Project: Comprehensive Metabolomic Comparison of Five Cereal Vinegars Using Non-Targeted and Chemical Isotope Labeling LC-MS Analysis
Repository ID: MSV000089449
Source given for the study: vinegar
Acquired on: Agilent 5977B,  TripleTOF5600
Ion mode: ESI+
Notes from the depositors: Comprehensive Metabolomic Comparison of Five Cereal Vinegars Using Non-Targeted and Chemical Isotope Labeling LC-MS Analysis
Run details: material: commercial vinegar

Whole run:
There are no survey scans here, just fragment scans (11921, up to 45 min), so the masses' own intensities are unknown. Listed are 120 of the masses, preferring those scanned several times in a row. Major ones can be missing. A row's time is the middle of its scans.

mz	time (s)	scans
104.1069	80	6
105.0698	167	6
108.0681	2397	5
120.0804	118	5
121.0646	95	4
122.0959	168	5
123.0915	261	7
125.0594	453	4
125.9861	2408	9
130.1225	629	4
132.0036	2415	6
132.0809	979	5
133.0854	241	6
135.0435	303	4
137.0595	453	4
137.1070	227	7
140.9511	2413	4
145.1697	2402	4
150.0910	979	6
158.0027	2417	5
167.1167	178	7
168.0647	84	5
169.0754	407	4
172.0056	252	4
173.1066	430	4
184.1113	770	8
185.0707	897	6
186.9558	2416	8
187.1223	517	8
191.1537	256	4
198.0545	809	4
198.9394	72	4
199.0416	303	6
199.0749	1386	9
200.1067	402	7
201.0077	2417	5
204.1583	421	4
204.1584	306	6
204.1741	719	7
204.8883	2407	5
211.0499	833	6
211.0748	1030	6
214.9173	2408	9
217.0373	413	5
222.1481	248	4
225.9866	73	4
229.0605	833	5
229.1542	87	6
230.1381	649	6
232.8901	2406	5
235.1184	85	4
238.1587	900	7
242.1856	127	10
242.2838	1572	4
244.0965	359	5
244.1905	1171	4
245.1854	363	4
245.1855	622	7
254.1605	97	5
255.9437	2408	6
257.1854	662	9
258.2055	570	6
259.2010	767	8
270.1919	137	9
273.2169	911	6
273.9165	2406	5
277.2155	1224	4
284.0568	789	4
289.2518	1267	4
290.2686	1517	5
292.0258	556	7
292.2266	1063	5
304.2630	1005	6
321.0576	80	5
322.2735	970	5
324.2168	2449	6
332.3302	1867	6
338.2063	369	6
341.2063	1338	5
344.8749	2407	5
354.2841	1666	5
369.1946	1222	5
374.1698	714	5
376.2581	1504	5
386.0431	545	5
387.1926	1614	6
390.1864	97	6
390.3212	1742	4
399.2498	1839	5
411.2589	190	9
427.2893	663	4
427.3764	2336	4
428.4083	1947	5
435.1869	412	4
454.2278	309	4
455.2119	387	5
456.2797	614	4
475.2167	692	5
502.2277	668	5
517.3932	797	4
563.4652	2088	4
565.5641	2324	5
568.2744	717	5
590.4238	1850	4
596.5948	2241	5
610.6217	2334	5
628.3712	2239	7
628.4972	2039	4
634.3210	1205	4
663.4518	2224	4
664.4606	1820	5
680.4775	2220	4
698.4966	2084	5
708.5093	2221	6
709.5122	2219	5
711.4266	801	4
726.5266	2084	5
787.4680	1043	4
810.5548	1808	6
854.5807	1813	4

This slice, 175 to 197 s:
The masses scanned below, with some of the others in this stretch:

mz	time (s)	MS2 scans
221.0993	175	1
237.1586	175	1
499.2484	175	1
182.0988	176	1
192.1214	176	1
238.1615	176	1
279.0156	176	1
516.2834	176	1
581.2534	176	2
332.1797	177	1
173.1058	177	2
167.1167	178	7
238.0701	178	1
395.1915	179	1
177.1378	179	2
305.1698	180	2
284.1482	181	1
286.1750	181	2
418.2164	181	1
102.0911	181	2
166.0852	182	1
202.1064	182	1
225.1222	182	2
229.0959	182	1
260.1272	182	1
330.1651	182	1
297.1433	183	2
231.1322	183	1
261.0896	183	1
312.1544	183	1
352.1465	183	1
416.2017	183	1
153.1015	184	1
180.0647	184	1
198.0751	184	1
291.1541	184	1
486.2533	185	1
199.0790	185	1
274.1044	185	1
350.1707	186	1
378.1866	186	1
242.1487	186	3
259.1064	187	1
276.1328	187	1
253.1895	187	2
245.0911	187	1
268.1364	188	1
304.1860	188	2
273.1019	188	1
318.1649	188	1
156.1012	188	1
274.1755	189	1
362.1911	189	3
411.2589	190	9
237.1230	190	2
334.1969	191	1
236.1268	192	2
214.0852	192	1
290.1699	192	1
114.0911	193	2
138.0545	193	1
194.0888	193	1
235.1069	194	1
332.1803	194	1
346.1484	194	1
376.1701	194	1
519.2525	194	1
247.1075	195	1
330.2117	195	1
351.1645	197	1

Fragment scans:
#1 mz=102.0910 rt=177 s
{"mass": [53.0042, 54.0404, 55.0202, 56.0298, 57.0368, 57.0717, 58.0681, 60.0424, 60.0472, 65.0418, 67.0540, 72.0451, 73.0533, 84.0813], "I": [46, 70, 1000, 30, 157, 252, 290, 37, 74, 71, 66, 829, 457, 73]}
Ion formula probably C5H12NO+. This spectrum alone may not be enough to confirm it. Some main peaks are unassigned, so the spectrum may be mixed.

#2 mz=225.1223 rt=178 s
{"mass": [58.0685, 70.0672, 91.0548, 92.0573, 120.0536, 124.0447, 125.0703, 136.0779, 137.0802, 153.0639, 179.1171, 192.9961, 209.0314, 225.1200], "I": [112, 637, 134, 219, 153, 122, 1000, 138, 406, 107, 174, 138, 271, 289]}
C11H17N2O3+; most likely C11H16N2O3 as [M+H]+. No structure assigned.

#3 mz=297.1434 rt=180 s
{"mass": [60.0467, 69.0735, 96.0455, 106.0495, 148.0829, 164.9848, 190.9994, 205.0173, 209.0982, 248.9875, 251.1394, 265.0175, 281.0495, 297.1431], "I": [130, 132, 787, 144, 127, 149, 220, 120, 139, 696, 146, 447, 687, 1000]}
Ion formula probably C14H21N2O5+. A better scan would help confirm this. Some main peaks are unassigned, so the spectrum may be mixed.

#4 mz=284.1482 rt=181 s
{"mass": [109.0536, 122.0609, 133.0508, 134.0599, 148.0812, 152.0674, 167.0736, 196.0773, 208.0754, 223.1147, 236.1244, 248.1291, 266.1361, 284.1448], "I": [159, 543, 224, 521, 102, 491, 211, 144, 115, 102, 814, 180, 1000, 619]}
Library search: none. No confident formula. Neutral losses: 2 H2O to 248.1291. By mass alone: 122.0609 C7H8NO+.

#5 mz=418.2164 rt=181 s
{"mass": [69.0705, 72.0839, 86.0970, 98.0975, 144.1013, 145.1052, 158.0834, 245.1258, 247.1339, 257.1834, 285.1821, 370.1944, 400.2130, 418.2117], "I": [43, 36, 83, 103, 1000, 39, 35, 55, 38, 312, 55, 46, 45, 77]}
C18H32N3O8+; most likely C18H31N3O8 as [M+H]+. No structure assigned. (p = 0.91).
Peaks:
- m/z 285.1821 C14H25N2O4+
- m/z 144.1013 C7H14NO2+
- m/z 98.0975 C6H12N+
- m/z 86.0970 C5H12N+
- m/z 69.0705 C5H9+

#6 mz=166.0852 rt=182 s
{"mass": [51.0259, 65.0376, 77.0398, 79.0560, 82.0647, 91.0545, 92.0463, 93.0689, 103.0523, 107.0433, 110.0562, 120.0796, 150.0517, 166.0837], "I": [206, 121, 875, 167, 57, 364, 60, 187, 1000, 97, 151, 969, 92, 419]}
Composition C9H12NO2+; not identified further. A better scan would help confirm this.

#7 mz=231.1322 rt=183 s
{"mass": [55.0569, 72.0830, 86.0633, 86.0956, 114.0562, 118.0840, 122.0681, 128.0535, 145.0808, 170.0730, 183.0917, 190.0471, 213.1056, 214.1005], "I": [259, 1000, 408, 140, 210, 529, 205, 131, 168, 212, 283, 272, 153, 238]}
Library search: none. No confident formula. By mass alone: 86.0956 C5H12N+.

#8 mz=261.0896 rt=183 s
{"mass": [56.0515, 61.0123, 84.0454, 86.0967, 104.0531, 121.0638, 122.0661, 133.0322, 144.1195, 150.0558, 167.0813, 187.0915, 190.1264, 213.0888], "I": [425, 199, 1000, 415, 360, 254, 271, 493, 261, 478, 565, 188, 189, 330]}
C10H17N2O4S+; most likely C10H16N2O4S as [M+H]+. No structure assigned. (p = 0.84). Class: Carboxylic acids and derivatives.
Peaks:
- m/z 167.0813 C8H11N2O2+
- m/z 150.0558 C8H8NO2+
- m/z 133.0322 C5H9O2S+
- m/z 121.0638 C8H9O+
- m/z 104.0531 C4H10NS+
- m/z 86.0967 C5H12N+
- m/z 84.0454 C4H6NO+
Ranked candidates:
- PyroGlu-Met, CSCCC(NC(=O)C1CCC(=O)N1)C(=O)O as [M+H]+: 0.20
- Glu-Met, CSCCC(NC(=O)C(N)CCC(=O)O)C(=O)O as [M+H-H2O]+: 0.03
- none of these: 0.77

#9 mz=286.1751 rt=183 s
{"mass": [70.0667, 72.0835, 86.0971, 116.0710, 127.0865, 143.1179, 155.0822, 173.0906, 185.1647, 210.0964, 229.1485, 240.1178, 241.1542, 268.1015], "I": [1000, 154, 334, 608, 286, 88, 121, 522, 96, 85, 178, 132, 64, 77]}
Composition C13H24N3O4+; not identified further. A better scan would help confirm this.

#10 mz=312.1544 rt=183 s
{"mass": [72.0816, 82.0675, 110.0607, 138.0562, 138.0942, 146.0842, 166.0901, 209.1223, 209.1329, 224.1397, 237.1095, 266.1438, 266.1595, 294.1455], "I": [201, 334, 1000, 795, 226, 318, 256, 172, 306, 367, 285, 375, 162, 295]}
Composition C14H22N3O5+; not identified further. This ion alone may not settle the call. (p = 0.93).
Peaks:
- m/z 294.1455 C14H20N3O4+
- m/z 237.1095 C11H15N3O3+•
- m/z 224.1397 C11H18N3O2+
- m/z 146.0842 C9H10N2+•
- m/z 138.0562 C7H8NO2+
- m/z 110.0607 C6H8NO+
- m/z 72.0816 C4H10N+

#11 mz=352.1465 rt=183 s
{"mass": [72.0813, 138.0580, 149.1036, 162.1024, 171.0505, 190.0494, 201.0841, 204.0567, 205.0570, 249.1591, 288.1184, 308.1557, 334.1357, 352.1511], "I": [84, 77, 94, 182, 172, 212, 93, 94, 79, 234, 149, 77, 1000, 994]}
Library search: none. No confident formula. Neutral losses: H2O to 334.1357. By mass alone: 72.0813 C4H10N+.

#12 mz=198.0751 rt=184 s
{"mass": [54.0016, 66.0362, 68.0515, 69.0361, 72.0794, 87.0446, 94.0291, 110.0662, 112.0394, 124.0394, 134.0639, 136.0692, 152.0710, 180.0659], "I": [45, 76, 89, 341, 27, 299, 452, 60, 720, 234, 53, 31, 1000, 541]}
C9H12NO4+; most likely C9H11NO4 as [M+H]+. No structure assigned. (p = 0.96).
Peaks:
- m/z 180.0659 C9H10NO3+
- m/z 152.0710 C8H10NO2+
- m/z 124.0394 C6H6NO2+
- m/z 112.0394 C5H6NO2+
- m/z 94.0291 C5H4NO+
- m/z 87.0446 C4H7O2+
Ranked candidates for C9H11NO4 [M+H]+:
- 4-(3-methyl-2,5-dioxopyrrol-1-yl)butanoic acid, CC1=CC(=O)N(CCCC(=O)O)C1=O: 0.35
- 4-(3-hydroxy-2-oxo-1-pyridinyl)butanoic acid, O=C(O)CCCn1cccc(O)c1=O: 0.13
- 4-(3,6-dioxo-2H-pyridin-1-yl)butanoic acid, O=C(O)CCCN1CC(=O)C=CC1=O: 0.04
- none of these: 0.48

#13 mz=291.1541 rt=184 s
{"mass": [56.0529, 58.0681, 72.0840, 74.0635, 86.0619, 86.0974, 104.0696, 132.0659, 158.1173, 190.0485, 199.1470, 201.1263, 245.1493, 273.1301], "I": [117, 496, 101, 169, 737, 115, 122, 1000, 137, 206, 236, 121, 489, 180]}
Composition C12H23N2O6+; not identified further. A better scan would help confirm this.

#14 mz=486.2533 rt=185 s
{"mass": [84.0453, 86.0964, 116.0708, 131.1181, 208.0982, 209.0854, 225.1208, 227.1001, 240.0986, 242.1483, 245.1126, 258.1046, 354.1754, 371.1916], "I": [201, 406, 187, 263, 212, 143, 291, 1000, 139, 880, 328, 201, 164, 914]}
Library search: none. No confident formula. By mass alone: 116.0708 C5H10NO2+, 86.0964 C5H12N+, 84.0453 C4H6NO+. Often a marker: 86.0964 (leucine or isoleucine immonium), 84.0453 (glutamate or glutamine fragment); isomers are possible.

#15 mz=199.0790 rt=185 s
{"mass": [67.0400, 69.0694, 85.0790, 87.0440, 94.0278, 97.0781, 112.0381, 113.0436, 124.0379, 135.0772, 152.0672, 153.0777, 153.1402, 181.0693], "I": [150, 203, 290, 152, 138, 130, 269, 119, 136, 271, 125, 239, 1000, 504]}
Composition C9H12NO4+; not identified further. What was isolated is the M+1 isotope of that ion.

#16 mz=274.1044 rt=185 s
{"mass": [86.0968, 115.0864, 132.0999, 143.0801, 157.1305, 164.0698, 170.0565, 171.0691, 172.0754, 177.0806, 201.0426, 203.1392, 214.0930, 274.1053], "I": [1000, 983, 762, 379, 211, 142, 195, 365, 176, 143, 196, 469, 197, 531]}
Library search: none. No confident formula. By mass alone: 115.0864 C5H11N2O+, 86.0968 C5H12N+.

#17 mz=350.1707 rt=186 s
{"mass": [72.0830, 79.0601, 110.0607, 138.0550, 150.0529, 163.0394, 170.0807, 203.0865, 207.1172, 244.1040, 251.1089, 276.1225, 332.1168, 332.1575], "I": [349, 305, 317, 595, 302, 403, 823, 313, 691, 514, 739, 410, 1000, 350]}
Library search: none. No confident formula. By mass alone: 110.0607 C6H8NO+.

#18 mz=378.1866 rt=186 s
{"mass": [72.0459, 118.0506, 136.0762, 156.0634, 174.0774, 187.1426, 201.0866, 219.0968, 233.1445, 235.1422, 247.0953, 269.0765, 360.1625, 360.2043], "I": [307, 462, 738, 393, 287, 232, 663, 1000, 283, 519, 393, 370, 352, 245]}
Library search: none. No confident formula. By mass alone: 118.0506 C4H8NO3+.

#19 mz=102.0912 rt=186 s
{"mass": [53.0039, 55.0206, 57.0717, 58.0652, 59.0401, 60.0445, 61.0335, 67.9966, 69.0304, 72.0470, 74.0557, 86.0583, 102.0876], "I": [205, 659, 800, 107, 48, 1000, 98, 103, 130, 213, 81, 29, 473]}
Composition C5H12NO+; not identified further. A better scan would help confirm this. Some main peaks are unassigned, so the spectrum may be mixed.

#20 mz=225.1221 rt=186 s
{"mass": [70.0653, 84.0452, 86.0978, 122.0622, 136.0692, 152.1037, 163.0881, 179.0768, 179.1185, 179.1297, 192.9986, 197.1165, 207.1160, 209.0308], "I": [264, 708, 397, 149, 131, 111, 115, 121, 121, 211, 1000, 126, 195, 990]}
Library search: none. No confident formula. Neutral losses: CH2O2 to 179.1185. By mass alone: 84.0452 C4H6NO+, 70.0653 C4H8N+. Often a marker: 84.0452 (glutamate or glutamine fragment), 70.0653 (proline immonium); isomers are possible.

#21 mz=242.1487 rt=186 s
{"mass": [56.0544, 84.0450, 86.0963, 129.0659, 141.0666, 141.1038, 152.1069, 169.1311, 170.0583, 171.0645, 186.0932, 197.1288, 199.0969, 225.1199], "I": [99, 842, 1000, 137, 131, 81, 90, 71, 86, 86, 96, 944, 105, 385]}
C11H20N3O3+; most likely C11H19N3O3 as [M+H]+. No structure assigned. (p = 0.86). Class: Carboxylic acids and derivatives.
Peaks:
- m/z 197.1288 C10H17N2O2+
- m/z 152.1069 C9H14NO+
- m/z 141.0666 C6H9N2O2+
- m/z 129.0659 C5H9N2O2+
- m/z 86.0963 C5H12N+
- m/z 84.0450 C4H6NO+
Ranked candidates for C11H19N3O3 [M+H]+:
- CC(C)CC1NC(=O)C(CCC(N)=O)NC1=O: 0.57
- none of these: 0.43

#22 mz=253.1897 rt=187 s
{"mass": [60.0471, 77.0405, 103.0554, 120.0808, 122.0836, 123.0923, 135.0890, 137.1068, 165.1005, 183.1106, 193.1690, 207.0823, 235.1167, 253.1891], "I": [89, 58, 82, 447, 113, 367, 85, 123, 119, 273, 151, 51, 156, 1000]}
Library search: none. No confident formula. Neutral losses: C2H4O2 to 193.1690. By mass alone: 137.1068 C8H13N2+, 120.0808 C8H10N+. Often a marker: 120.0808 (phenylalanine immonium); isomers are possible.

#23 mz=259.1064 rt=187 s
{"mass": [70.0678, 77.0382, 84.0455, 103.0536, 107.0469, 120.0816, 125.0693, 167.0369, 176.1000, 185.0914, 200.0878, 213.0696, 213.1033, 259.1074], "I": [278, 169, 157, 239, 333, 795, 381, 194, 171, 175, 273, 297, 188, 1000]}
Ion formula probably C12H16N2NaO3+. This ion alone may not settle the call. (p = 0.65).
Peaks:
- m/z 259.1074 C12H16N2NaO3+ (precursor)
- m/z 185.0914 C8H13N2O3+
- m/z 125.0693 C4H10N2NaO+
- m/z 120.0816 C8H10N+
- m/z 107.0469 C5H8NaO+
- m/z 103.0536 C8H7+
- m/z 84.0455 C4H6NO+
- m/z 77.0382 C6H5+

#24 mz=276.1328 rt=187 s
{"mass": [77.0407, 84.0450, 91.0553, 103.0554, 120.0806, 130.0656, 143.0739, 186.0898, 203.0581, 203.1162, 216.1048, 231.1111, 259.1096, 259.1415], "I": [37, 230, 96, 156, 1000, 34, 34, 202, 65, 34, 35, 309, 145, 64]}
Tentatively Cyclo(S-Phe-S-Gln), NC(=O)CCC1NC(=O)C(Cc2ccccc2)NC1=O or a related isomer (C14H17N3O3, [M+H]+). (p = 0.62). Class: Carboxylic acids and derivatives.
Peaks:
- m/z 259.1096 C14H15N2O3+
- m/z 120.0806 C8H10N+
- m/z 103.0554 C8H7+
- m/z 91.0553 C7H7+
- m/z 84.0450 C4H6NO+

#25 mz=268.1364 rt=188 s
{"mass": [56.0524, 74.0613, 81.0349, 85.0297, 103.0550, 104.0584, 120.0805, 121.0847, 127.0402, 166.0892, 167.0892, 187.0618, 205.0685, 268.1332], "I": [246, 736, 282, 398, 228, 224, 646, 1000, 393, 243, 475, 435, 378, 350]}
Ion formula probably C10H22NO7+. A better scan would help confirm this.

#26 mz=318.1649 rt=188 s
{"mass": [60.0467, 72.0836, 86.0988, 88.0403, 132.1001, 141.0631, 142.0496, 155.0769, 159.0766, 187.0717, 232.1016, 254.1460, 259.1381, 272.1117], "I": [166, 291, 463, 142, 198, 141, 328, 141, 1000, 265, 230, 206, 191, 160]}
C13H24N3O6+; most likely C13H23N3O6 as [M+H]+. No structure assigned.

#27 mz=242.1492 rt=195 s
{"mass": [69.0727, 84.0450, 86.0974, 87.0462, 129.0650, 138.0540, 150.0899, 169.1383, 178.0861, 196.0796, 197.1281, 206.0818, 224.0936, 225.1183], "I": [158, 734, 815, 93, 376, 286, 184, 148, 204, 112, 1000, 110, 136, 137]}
C11H20N3O3+; most likely C11H19N3O3 as [M+H]+. No structure assigned. (p = 0.83). Class: Carboxylic acids and derivatives.
Peaks:
- m/z 197.1281 C10H17N2O2+
- m/z 178.0861 C10H12NO2+
- m/z 138.0540 C7H8NO2+
- m/z 129.0650 C5H9N2O2+
- m/z 86.0974 C5H12N+
- m/z 84.0450 C4H6NO+
Ranked candidates for C11H19N3O3 [M+H]+:
- CC(C)CC1NC(=O)C(CCC(N)=O)NC1=O: 0.55
- none of these: 0.45

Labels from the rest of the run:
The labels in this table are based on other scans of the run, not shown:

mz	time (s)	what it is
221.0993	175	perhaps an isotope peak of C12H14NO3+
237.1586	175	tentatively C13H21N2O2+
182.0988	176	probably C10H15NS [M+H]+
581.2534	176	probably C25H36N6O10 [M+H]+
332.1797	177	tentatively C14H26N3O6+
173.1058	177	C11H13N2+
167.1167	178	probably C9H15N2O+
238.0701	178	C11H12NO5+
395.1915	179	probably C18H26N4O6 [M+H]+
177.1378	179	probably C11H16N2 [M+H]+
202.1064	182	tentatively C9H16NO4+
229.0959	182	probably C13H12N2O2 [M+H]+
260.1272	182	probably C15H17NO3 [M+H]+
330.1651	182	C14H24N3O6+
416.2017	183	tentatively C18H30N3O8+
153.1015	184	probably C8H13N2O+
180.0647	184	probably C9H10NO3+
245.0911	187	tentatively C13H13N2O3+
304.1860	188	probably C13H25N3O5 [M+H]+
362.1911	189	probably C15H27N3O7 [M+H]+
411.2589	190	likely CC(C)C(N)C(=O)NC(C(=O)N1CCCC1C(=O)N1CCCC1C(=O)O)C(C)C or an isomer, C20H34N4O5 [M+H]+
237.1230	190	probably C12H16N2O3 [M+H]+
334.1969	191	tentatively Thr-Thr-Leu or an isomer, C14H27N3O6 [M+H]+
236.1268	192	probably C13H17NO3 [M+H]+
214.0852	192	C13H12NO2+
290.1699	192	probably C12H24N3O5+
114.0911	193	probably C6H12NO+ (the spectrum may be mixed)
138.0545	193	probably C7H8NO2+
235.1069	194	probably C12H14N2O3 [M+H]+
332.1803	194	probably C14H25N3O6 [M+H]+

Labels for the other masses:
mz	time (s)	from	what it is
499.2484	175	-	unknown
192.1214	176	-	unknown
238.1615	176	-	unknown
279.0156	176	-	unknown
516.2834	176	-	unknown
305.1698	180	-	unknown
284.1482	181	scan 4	unknown
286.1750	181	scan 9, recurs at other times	probably C13H24N3O4+ (perhaps background, or a peak's tail)
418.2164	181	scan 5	probably C18H31N3O8 [M+H]+
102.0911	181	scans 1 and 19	tentatively C5H12NO+ (the spectrum may be mixed)
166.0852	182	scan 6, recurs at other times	probably C9H12NO2+ (perhaps background, or a peak's tail)
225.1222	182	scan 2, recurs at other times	probably C11H16N2O3 [M+H]+ (perhaps background, or a peak's tail)
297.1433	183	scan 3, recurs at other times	tentatively C14H21N2O5+ (the spectrum may be mixed) (perhaps background, or a peak's tail)
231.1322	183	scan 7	unknown
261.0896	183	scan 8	probably C10H16N2O4S [M+H]+
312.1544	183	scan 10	probably C14H22N3O5+
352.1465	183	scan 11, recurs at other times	unknown (perhaps background, or a peak's tail)
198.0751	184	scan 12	probably C9H11NO4 [M+H]+
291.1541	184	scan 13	probably C12H23N2O6+
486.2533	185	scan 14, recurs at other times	unknown (perhaps background, or a peak's tail)
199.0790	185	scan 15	perhaps an isotope peak of C9H12NO4+
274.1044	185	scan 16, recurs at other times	unknown (perhaps background, or a peak's tail)
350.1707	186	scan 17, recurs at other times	unknown (perhaps background, or a peak's tail)
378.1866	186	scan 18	unknown
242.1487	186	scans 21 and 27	probably C11H19N3O3 [M+H]+
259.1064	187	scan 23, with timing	tentatively C12H16N2NaO3+, though it may just be [M+H-NH3]+ of the molecule that gives 276.1328 (tentatively Cyclo(S-Phe-S-Gln) or an isomer)
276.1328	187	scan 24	tentatively Cyclo(S-Phe-S-Gln) or an isomer, C14H17N3O3 [M+H]+
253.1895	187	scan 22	unknown
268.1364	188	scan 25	tentatively C10H22NO7+
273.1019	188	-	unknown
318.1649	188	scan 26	probably C13H23N3O6 [M+H]+
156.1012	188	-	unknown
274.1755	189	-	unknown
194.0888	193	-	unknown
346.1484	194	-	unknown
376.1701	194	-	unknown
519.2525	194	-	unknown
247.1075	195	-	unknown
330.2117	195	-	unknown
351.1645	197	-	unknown